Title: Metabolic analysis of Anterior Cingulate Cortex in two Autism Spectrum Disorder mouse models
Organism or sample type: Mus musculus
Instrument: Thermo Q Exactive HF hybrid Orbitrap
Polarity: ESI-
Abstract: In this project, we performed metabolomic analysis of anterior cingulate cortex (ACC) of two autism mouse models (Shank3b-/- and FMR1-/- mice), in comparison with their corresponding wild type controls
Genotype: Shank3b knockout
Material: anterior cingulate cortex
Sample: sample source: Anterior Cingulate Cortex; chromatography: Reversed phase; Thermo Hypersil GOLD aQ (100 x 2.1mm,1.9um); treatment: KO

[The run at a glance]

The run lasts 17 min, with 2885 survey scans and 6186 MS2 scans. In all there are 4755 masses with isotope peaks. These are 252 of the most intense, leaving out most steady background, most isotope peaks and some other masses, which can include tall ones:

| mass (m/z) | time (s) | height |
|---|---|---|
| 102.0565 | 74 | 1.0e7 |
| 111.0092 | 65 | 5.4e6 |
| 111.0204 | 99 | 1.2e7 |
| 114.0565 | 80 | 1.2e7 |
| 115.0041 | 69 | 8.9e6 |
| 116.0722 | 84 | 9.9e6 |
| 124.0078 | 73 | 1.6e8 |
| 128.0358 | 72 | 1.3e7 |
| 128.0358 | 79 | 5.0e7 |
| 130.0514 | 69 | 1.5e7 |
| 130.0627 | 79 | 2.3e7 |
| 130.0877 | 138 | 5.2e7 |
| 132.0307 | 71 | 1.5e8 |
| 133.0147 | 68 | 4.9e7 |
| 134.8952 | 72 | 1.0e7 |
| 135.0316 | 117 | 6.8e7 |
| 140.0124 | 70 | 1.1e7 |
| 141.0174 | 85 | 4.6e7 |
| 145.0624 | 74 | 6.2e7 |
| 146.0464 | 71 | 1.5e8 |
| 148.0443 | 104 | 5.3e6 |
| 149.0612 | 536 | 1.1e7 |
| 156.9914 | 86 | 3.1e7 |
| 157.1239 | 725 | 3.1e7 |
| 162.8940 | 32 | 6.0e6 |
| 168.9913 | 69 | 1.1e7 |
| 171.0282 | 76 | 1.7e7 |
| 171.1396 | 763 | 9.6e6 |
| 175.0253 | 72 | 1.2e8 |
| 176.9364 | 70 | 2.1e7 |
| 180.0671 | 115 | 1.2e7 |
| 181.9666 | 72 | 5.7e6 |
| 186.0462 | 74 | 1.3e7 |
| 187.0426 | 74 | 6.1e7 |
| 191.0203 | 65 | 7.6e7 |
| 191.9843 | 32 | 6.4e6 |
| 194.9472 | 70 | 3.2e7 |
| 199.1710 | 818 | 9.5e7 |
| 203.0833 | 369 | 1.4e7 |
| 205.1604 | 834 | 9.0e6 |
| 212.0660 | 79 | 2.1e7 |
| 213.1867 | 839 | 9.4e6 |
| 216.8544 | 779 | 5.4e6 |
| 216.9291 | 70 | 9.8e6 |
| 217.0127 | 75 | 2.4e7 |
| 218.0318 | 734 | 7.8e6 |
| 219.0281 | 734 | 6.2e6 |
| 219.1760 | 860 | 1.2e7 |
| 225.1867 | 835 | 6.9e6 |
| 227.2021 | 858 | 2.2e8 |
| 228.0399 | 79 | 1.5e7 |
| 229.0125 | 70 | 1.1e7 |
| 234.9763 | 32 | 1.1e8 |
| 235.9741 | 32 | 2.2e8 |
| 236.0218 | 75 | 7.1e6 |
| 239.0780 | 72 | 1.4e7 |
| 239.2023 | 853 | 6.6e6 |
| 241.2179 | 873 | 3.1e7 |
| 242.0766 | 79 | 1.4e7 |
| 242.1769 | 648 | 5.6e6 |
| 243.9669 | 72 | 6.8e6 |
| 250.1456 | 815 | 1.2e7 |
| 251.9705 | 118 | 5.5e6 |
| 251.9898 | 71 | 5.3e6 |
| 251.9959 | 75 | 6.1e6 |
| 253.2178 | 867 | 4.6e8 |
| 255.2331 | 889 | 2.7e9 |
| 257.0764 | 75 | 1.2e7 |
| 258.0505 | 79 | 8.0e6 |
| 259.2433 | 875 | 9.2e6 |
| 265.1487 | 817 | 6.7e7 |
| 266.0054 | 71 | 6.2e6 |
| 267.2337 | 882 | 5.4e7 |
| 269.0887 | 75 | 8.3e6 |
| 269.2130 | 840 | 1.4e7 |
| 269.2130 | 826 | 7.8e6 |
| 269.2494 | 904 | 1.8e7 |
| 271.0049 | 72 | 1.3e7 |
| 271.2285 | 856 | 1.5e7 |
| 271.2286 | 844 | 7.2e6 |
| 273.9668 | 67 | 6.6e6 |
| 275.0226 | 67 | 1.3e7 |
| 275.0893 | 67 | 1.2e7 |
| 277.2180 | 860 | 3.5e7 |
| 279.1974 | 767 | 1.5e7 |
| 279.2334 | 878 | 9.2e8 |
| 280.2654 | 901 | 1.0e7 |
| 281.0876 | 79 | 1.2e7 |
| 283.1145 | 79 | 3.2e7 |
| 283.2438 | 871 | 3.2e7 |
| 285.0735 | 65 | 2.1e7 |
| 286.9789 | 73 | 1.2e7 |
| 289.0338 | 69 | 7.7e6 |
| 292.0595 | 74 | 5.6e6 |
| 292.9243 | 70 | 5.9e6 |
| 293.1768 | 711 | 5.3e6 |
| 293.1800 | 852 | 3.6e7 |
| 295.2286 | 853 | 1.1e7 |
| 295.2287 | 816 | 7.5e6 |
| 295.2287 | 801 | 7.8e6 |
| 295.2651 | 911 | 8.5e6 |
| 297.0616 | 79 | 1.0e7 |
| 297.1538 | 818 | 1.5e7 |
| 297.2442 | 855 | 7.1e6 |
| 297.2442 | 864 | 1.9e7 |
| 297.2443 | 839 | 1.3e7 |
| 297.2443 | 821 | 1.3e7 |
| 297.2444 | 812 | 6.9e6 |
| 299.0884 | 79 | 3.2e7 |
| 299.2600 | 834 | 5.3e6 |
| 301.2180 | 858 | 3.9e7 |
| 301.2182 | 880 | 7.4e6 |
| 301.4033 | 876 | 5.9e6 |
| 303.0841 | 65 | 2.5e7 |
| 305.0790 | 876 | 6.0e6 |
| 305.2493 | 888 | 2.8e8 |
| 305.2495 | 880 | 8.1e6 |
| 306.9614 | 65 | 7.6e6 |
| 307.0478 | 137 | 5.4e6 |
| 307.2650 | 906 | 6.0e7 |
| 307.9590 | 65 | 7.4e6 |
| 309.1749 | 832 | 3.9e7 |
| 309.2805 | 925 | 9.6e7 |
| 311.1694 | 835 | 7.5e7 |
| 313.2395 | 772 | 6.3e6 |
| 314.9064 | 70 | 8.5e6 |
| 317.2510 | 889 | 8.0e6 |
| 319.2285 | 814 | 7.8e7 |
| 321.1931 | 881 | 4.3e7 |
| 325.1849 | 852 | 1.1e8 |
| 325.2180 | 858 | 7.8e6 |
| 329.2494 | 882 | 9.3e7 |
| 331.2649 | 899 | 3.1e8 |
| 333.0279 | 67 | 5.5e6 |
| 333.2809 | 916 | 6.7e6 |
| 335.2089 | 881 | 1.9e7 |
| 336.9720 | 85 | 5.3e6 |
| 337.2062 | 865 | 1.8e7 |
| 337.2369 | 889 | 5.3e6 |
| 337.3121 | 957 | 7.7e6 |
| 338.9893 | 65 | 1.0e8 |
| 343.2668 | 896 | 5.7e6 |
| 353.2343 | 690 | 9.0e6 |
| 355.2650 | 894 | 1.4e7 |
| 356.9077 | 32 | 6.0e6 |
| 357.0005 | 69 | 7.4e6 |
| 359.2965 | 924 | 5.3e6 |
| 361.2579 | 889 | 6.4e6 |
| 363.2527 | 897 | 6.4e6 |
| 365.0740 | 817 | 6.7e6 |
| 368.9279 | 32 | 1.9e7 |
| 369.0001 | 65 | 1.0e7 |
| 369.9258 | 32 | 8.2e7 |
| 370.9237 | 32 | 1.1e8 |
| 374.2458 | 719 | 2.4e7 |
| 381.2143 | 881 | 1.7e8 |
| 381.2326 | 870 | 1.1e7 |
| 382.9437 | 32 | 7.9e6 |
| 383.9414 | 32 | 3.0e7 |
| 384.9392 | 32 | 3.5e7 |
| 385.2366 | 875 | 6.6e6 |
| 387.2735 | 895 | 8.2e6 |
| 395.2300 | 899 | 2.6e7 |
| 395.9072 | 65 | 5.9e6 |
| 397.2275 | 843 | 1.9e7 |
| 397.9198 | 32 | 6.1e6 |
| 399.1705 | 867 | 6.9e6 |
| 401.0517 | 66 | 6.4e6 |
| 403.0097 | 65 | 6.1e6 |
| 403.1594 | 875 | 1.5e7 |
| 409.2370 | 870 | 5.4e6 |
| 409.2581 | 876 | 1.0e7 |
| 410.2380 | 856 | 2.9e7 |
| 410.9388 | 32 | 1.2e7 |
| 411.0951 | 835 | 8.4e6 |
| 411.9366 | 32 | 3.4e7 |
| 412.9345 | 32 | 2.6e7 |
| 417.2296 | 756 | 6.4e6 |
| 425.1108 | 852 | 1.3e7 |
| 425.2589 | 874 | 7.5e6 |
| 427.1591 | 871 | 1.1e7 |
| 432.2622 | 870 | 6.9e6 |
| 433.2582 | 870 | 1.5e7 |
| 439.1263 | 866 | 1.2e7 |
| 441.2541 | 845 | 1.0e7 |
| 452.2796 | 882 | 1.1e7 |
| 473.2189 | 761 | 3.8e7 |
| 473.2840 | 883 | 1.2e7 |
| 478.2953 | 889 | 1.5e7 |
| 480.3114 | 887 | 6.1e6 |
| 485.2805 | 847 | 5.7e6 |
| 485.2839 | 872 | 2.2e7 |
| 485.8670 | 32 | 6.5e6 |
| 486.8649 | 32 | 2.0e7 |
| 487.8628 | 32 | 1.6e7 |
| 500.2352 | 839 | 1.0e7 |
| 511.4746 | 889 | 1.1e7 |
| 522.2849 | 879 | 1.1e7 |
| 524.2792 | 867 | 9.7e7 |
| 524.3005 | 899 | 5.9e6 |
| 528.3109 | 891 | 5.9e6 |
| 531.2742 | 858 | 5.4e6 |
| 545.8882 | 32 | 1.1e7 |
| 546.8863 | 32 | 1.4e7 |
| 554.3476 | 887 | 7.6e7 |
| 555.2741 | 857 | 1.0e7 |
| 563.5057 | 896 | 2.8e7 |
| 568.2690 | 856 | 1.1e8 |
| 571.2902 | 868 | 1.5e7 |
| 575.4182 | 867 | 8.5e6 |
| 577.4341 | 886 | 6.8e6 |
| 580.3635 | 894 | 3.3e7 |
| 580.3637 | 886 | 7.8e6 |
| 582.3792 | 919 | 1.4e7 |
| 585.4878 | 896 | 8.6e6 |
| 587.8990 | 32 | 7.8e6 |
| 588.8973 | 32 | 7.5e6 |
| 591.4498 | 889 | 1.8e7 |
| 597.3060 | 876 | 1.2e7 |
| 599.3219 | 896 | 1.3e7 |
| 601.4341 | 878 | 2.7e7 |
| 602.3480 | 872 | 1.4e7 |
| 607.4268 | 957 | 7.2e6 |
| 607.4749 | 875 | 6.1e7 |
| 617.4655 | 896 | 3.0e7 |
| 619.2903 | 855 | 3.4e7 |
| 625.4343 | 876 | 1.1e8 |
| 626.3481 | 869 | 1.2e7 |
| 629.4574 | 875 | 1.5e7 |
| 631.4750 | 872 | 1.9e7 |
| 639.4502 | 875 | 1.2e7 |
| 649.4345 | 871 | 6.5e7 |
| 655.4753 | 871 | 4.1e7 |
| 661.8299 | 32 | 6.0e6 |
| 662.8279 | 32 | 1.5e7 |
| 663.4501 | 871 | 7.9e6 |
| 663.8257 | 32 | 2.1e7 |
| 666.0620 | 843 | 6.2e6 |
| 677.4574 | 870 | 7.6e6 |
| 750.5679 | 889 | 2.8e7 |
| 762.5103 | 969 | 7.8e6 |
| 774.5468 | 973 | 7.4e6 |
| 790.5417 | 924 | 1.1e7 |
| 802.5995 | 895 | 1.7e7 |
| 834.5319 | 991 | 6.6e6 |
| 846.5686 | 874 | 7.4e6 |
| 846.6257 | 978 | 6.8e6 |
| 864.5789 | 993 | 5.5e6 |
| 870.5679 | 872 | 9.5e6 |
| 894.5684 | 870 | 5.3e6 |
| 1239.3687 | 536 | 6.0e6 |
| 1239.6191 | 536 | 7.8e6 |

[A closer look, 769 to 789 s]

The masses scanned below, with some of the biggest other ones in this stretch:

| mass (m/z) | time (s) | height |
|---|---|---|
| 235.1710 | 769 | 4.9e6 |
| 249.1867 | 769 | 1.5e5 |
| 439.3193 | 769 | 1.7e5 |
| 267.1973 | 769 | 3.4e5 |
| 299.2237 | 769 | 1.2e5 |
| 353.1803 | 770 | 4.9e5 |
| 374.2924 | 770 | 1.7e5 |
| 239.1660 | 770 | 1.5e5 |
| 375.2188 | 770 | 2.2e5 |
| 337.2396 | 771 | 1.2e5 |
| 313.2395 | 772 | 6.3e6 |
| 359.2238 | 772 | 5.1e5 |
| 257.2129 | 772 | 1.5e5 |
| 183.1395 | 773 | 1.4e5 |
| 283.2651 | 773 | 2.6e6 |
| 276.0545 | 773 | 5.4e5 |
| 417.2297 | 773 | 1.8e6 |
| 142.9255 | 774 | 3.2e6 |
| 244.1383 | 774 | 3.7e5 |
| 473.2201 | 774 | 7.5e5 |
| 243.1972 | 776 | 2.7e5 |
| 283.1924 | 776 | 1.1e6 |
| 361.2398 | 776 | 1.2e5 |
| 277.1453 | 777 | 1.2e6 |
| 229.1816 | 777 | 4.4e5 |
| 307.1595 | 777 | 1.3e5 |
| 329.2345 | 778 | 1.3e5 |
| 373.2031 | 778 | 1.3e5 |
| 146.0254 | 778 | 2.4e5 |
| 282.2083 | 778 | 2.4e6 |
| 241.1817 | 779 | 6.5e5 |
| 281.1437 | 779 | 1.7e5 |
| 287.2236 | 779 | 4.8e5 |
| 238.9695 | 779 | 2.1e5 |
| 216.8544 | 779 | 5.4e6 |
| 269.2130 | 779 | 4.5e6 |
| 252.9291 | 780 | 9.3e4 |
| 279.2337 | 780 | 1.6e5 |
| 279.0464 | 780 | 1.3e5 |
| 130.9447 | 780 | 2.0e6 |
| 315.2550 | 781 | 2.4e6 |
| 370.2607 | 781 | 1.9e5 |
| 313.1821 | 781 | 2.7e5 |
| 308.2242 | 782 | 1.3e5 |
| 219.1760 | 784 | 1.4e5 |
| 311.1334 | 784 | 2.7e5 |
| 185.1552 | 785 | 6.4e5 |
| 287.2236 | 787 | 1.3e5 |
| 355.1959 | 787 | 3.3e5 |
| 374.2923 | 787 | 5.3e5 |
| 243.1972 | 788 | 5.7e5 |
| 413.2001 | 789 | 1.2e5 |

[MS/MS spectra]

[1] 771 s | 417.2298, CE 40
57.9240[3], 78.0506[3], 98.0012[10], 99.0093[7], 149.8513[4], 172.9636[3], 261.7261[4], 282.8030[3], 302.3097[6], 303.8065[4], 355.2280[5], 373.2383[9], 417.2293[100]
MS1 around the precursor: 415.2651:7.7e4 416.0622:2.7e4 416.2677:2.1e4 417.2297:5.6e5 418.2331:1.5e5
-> Best ion formula, uncertain: C24H33O6-.

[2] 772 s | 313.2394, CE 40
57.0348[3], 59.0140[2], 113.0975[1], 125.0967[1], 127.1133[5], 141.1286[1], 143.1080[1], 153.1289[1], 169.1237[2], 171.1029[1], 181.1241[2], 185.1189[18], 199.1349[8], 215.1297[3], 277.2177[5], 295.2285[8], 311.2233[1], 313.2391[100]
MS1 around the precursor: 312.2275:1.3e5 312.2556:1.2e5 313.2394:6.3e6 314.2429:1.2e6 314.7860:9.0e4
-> Likely formula C18H34O4 ([M-H]-, ion C18H33O4-). Estimated probability 0.99.
Peak assignments:
  313.2391 C18H33O4- (precursor)
  295.2285 C18H31O3- (H2O lost)
  277.2177 C18H29O2- (2 H2O lost)
  215.1297 C11H19O4- (C7H14 lost)
  199.1349 C11H19O3- (C7H14O lost)
  185.1189 C10H17O3- (C8H16O lost)
  181.1241 C11H17O2- (C7H16O2 lost)
  171.1029 C9H15O3- (C9H18O lost)
  169.1237 C10H17O2- (C8H16O2 lost)
  141.1286 C9H17O- (C9H16O3 lost)
  127.1133 C8H15O- (C10H18O3 lost)
  113.0975 C7H13O-
  59.0140 C2H3O2-
  57.0348 C3H5O-
Ranked candidates for C18H34O4 [M-H]-:
  CCCCCCC1OC1C(O)CCCCCCCCC(=O)O (in silico): 0.15
  8-[3-(1-hydroxyoctyl)oxiran-2-yl]octanoic acid, CCCCCCCC(O)C1OC1CCCCCCCC(=O)O: 0.03
  other: 0.82

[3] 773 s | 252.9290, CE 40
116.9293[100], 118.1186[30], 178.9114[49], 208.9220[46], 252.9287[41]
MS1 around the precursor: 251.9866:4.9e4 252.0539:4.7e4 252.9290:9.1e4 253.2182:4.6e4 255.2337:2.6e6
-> Likely inorganic or metal-containing ion. Estimated probability 0.80. The spectrum may be mixed.

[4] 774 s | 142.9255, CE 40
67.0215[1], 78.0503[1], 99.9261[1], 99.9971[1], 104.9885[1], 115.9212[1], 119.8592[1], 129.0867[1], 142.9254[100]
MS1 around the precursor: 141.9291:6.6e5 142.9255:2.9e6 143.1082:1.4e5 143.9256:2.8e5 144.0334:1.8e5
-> Best ion formula, uncertain: C3BrN2-. A better scan would help confirm this.

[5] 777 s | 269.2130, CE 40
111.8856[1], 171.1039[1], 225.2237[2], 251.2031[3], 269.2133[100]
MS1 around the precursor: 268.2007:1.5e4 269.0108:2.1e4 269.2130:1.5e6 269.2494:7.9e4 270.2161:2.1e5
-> The ion is C16H29O3-. Estimated probability 0.98.
Peak assignments:
  269.2133 C16H29O3- (precursor)
  251.2031 C16H27O2- (H2O lost)
  225.2237 C15H29O- (CO2 lost)
  171.1039 C9H15O3- (C7H14 lost)

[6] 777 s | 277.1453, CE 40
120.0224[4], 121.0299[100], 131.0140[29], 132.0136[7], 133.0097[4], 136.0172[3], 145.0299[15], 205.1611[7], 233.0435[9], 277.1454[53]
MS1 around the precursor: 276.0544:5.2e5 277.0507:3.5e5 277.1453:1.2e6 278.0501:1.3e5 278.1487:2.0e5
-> Likely formula C16H22O4 ([M-H]-, ion C16H21O4-). Estimated probability 0.99. Class: Benzene and substituted derivatives.
Peak assignments:
  277.1454 C16H21O4- (precursor)
  205.1611 C14H21O- (C2O3 lost)
  145.0299 C9H5O2- (C7H16O2 lost)
  121.0299 C7H5O2- (C9H16O2 lost)
Ranked candidates for C16H22O4 [M-H]-:
  Mono(2-ethylhexyl) terephthalate, CCCCC(CC)COC(=O)c1ccc(C(=O)O)cc1: 0.29
  3-(2-ethylhexoxycarbonyl)benzoic acid, CCCCC(CC)COC(=O)c1cccc(C(=O)O)c1: 0.05
  4-octoxycarbonylbenzoic acid, CCCCCCCCOC(=O)c1ccc(C(=O)O)cc1: 0.04
  other: 0.62

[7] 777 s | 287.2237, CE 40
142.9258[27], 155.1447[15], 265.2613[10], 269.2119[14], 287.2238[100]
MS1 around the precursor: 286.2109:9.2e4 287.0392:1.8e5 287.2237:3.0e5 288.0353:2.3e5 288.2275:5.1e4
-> The ion is C16H31O4-.

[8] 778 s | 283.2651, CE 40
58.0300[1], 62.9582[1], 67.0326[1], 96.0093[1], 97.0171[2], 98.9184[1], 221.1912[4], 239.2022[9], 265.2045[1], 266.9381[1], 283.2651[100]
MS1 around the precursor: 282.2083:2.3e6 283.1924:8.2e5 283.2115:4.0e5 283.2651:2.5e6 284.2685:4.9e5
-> Tentatively the lipid FA 18:0 (C18H36O2, [M-H]-). Estimated probability 0.58.
Peak assignments:
  283.2651 C18H35O2- (precursor)
  239.2022 C15H27O2- (C3H8 lost)
  221.1912 C15H25O-

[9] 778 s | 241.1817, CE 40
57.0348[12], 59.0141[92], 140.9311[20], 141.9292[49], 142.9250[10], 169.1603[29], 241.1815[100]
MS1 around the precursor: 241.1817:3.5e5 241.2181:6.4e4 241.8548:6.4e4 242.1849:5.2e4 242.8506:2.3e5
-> Likely formula C14H26O3 ([M-H]-, ion C14H25O3-). Estimated probability 0.99. Class: Fatty Acyls.
Peak assignments:
  241.1815 C14H25O3- (precursor)
  169.1603 C11H21O- (C3H4O2 lost)
  59.0141 C2H3O2- (C12H22O lost)
  57.0348 C3H5O- (C11H20O2 lost)
Ranked candidates for C14H26O3 [M-H]-:
  5-oxotetradecanoic acid, CCCCCCCCCC(=O)CCCC(=O)O: 0.48
  4,8-dimethyl-7-oxododecanoic acid, CCCCC(C)C(=O)CCC(C)CCC(=O)O: 0.09
  other: 0.43

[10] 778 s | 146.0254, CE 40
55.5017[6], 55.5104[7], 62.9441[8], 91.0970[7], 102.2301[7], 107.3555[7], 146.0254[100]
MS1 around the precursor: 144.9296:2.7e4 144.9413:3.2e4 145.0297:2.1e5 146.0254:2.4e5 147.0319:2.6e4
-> Best ion formula, uncertain: C8H4NO2-. A better scan would help confirm this.

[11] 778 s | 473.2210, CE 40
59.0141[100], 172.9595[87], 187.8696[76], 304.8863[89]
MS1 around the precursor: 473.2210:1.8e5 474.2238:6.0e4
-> Best ion formula, uncertain: C27H29N4O4-. Some main peaks are unassigned, so the spectrum may be mixed.

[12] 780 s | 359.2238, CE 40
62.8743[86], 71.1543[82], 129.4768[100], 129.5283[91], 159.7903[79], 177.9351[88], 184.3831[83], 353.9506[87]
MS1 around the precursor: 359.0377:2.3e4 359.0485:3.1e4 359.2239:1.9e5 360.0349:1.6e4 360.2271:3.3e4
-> Best ion formula, uncertain: C22H31O4-. A better scan would help confirm this. Some main peaks are unassigned, so the spectrum may be mixed.

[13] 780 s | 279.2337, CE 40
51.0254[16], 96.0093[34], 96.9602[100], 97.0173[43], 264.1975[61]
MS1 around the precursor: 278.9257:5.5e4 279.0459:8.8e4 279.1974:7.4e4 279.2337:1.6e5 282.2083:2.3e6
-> Best ion formula, uncertain: C18H31O2-. Some main peaks are unassigned, so the spectrum may be mixed. The spectrum may be mixed.

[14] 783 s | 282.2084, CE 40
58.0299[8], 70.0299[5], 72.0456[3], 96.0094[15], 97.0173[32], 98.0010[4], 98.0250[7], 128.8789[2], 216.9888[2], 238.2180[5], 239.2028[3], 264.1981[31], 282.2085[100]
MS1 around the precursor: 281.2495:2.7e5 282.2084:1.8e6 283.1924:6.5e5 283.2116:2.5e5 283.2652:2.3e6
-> Tentatively the lipid FA 16:2;O2 amide (C16H29NO3, [M-H]-). Estimated probability 0.61.
Peak assignments:
  282.2085 C16H28NO3- (precursor)
  264.1981 C16H26NO2- (H2O lost)
  239.2028 C15H27O2- (HNCO lost)
  238.2180 C15H28NO- (CO2 lost)
  98.0250 C4H4NO2- (C12H24O lost)
  98.0010 C4H2O3-•
  97.0173 C4H3NO2-•
  96.0094 C4H2NO2- (C12H26O lost)
  72.0456 C3H6NO-
  70.0299 C3H4NO-
  58.0299 C2H4NO-

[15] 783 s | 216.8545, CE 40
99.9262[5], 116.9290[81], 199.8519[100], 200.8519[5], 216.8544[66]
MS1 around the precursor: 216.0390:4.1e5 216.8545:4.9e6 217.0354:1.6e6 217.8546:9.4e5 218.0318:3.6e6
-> Likely inorganic or metal-containing ion. Estimated probability 0.80.

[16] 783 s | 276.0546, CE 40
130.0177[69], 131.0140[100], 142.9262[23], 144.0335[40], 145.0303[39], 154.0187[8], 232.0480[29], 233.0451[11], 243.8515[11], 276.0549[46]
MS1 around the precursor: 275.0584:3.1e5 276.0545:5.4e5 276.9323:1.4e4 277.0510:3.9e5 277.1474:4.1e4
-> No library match. Ranked ion formulas (unconfirmed): C13H11ClN3O2- 0.12.

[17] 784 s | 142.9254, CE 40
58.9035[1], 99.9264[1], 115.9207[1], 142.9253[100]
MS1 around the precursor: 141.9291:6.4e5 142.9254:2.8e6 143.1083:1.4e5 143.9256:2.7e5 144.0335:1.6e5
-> Best ion formula, uncertain: C3BrN2-. A better scan would help confirm this.

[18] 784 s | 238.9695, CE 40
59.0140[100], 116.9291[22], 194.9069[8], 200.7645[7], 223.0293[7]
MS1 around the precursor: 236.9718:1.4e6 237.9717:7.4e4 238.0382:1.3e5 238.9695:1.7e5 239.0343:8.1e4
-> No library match. Ranked ion formulas (unconfirmed): C6H7O6S2- 0.26. The spectrum may be mixed.

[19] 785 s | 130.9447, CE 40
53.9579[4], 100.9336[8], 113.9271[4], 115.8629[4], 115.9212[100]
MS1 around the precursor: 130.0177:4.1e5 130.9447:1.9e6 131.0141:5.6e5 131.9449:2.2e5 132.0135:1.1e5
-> Likely inorganic or metal-containing ion. Estimated probability 0.80.

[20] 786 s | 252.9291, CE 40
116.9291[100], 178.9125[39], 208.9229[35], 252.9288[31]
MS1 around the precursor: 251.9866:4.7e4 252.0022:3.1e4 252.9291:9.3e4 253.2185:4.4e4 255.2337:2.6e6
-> Likely inorganic or metal-containing ion. Estimated probability 0.80. The spectrum may be mixed.

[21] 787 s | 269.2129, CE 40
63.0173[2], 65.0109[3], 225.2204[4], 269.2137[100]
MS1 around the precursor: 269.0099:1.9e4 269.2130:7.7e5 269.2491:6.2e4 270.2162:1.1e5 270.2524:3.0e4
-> Best ion formula, uncertain: C16H29O3-.

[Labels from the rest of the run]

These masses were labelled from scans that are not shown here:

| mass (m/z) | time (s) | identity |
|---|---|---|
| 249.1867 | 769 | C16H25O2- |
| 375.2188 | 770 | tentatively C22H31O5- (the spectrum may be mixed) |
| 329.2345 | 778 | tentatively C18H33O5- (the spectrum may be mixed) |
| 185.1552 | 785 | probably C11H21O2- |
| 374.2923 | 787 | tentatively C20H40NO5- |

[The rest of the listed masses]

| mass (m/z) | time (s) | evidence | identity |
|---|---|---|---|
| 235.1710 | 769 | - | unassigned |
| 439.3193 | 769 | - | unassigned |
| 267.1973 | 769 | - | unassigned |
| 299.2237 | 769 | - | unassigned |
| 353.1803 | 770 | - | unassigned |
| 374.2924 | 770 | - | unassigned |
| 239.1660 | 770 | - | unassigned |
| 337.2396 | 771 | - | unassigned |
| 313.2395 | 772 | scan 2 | probably C18H34O4 [M-H]- |
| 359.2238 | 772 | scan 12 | tentatively C22H31O4- (the spectrum may be mixed) |
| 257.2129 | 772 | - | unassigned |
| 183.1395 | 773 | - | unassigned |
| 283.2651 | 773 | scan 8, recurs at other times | tentatively FA 18:0, C18H36O2 [M-H]- (perhaps background, or a peak's tail) |
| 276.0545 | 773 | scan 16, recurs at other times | unassigned (perhaps background, or a peak's tail) |
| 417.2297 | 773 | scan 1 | tentatively C24H33O6- |
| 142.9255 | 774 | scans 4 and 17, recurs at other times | tentatively C3BrN2- (perhaps background, or a peak's tail) |
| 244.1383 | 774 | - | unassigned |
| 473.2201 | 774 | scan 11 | tentatively C27H29N4O4- (the spectrum may be mixed) |
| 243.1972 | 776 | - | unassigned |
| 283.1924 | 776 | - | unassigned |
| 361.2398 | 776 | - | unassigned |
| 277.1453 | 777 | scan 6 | probably C16H22O4 [M-H]- |
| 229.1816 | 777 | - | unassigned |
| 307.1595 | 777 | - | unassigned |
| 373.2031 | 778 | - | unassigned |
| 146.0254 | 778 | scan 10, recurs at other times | tentatively C8H4NO2- (perhaps background, or a peak's tail) |
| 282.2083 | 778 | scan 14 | tentatively FA 16:2;O2 amide, C16H29NO3 [M-H]- |
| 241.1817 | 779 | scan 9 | probably C14H26O3 [M-H]- |
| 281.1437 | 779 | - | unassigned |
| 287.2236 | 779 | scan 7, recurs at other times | probably C16H31O4- (perhaps background, or a peak's tail) |
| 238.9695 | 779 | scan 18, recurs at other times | unassigned (perhaps background, or a peak's tail) |
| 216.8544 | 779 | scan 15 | probably an inorganic or metal-containing ion |
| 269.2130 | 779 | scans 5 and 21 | C16H29O3- |
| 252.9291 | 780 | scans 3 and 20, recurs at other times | probably an inorganic or metal-containing ion (perhaps background, or a peak's tail) |
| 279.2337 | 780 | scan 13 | tentatively C18H31O2- (the spectrum may be mixed) |
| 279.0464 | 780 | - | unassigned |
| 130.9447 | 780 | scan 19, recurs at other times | probably an inorganic or metal-containing ion (perhaps background, or a peak's tail) |
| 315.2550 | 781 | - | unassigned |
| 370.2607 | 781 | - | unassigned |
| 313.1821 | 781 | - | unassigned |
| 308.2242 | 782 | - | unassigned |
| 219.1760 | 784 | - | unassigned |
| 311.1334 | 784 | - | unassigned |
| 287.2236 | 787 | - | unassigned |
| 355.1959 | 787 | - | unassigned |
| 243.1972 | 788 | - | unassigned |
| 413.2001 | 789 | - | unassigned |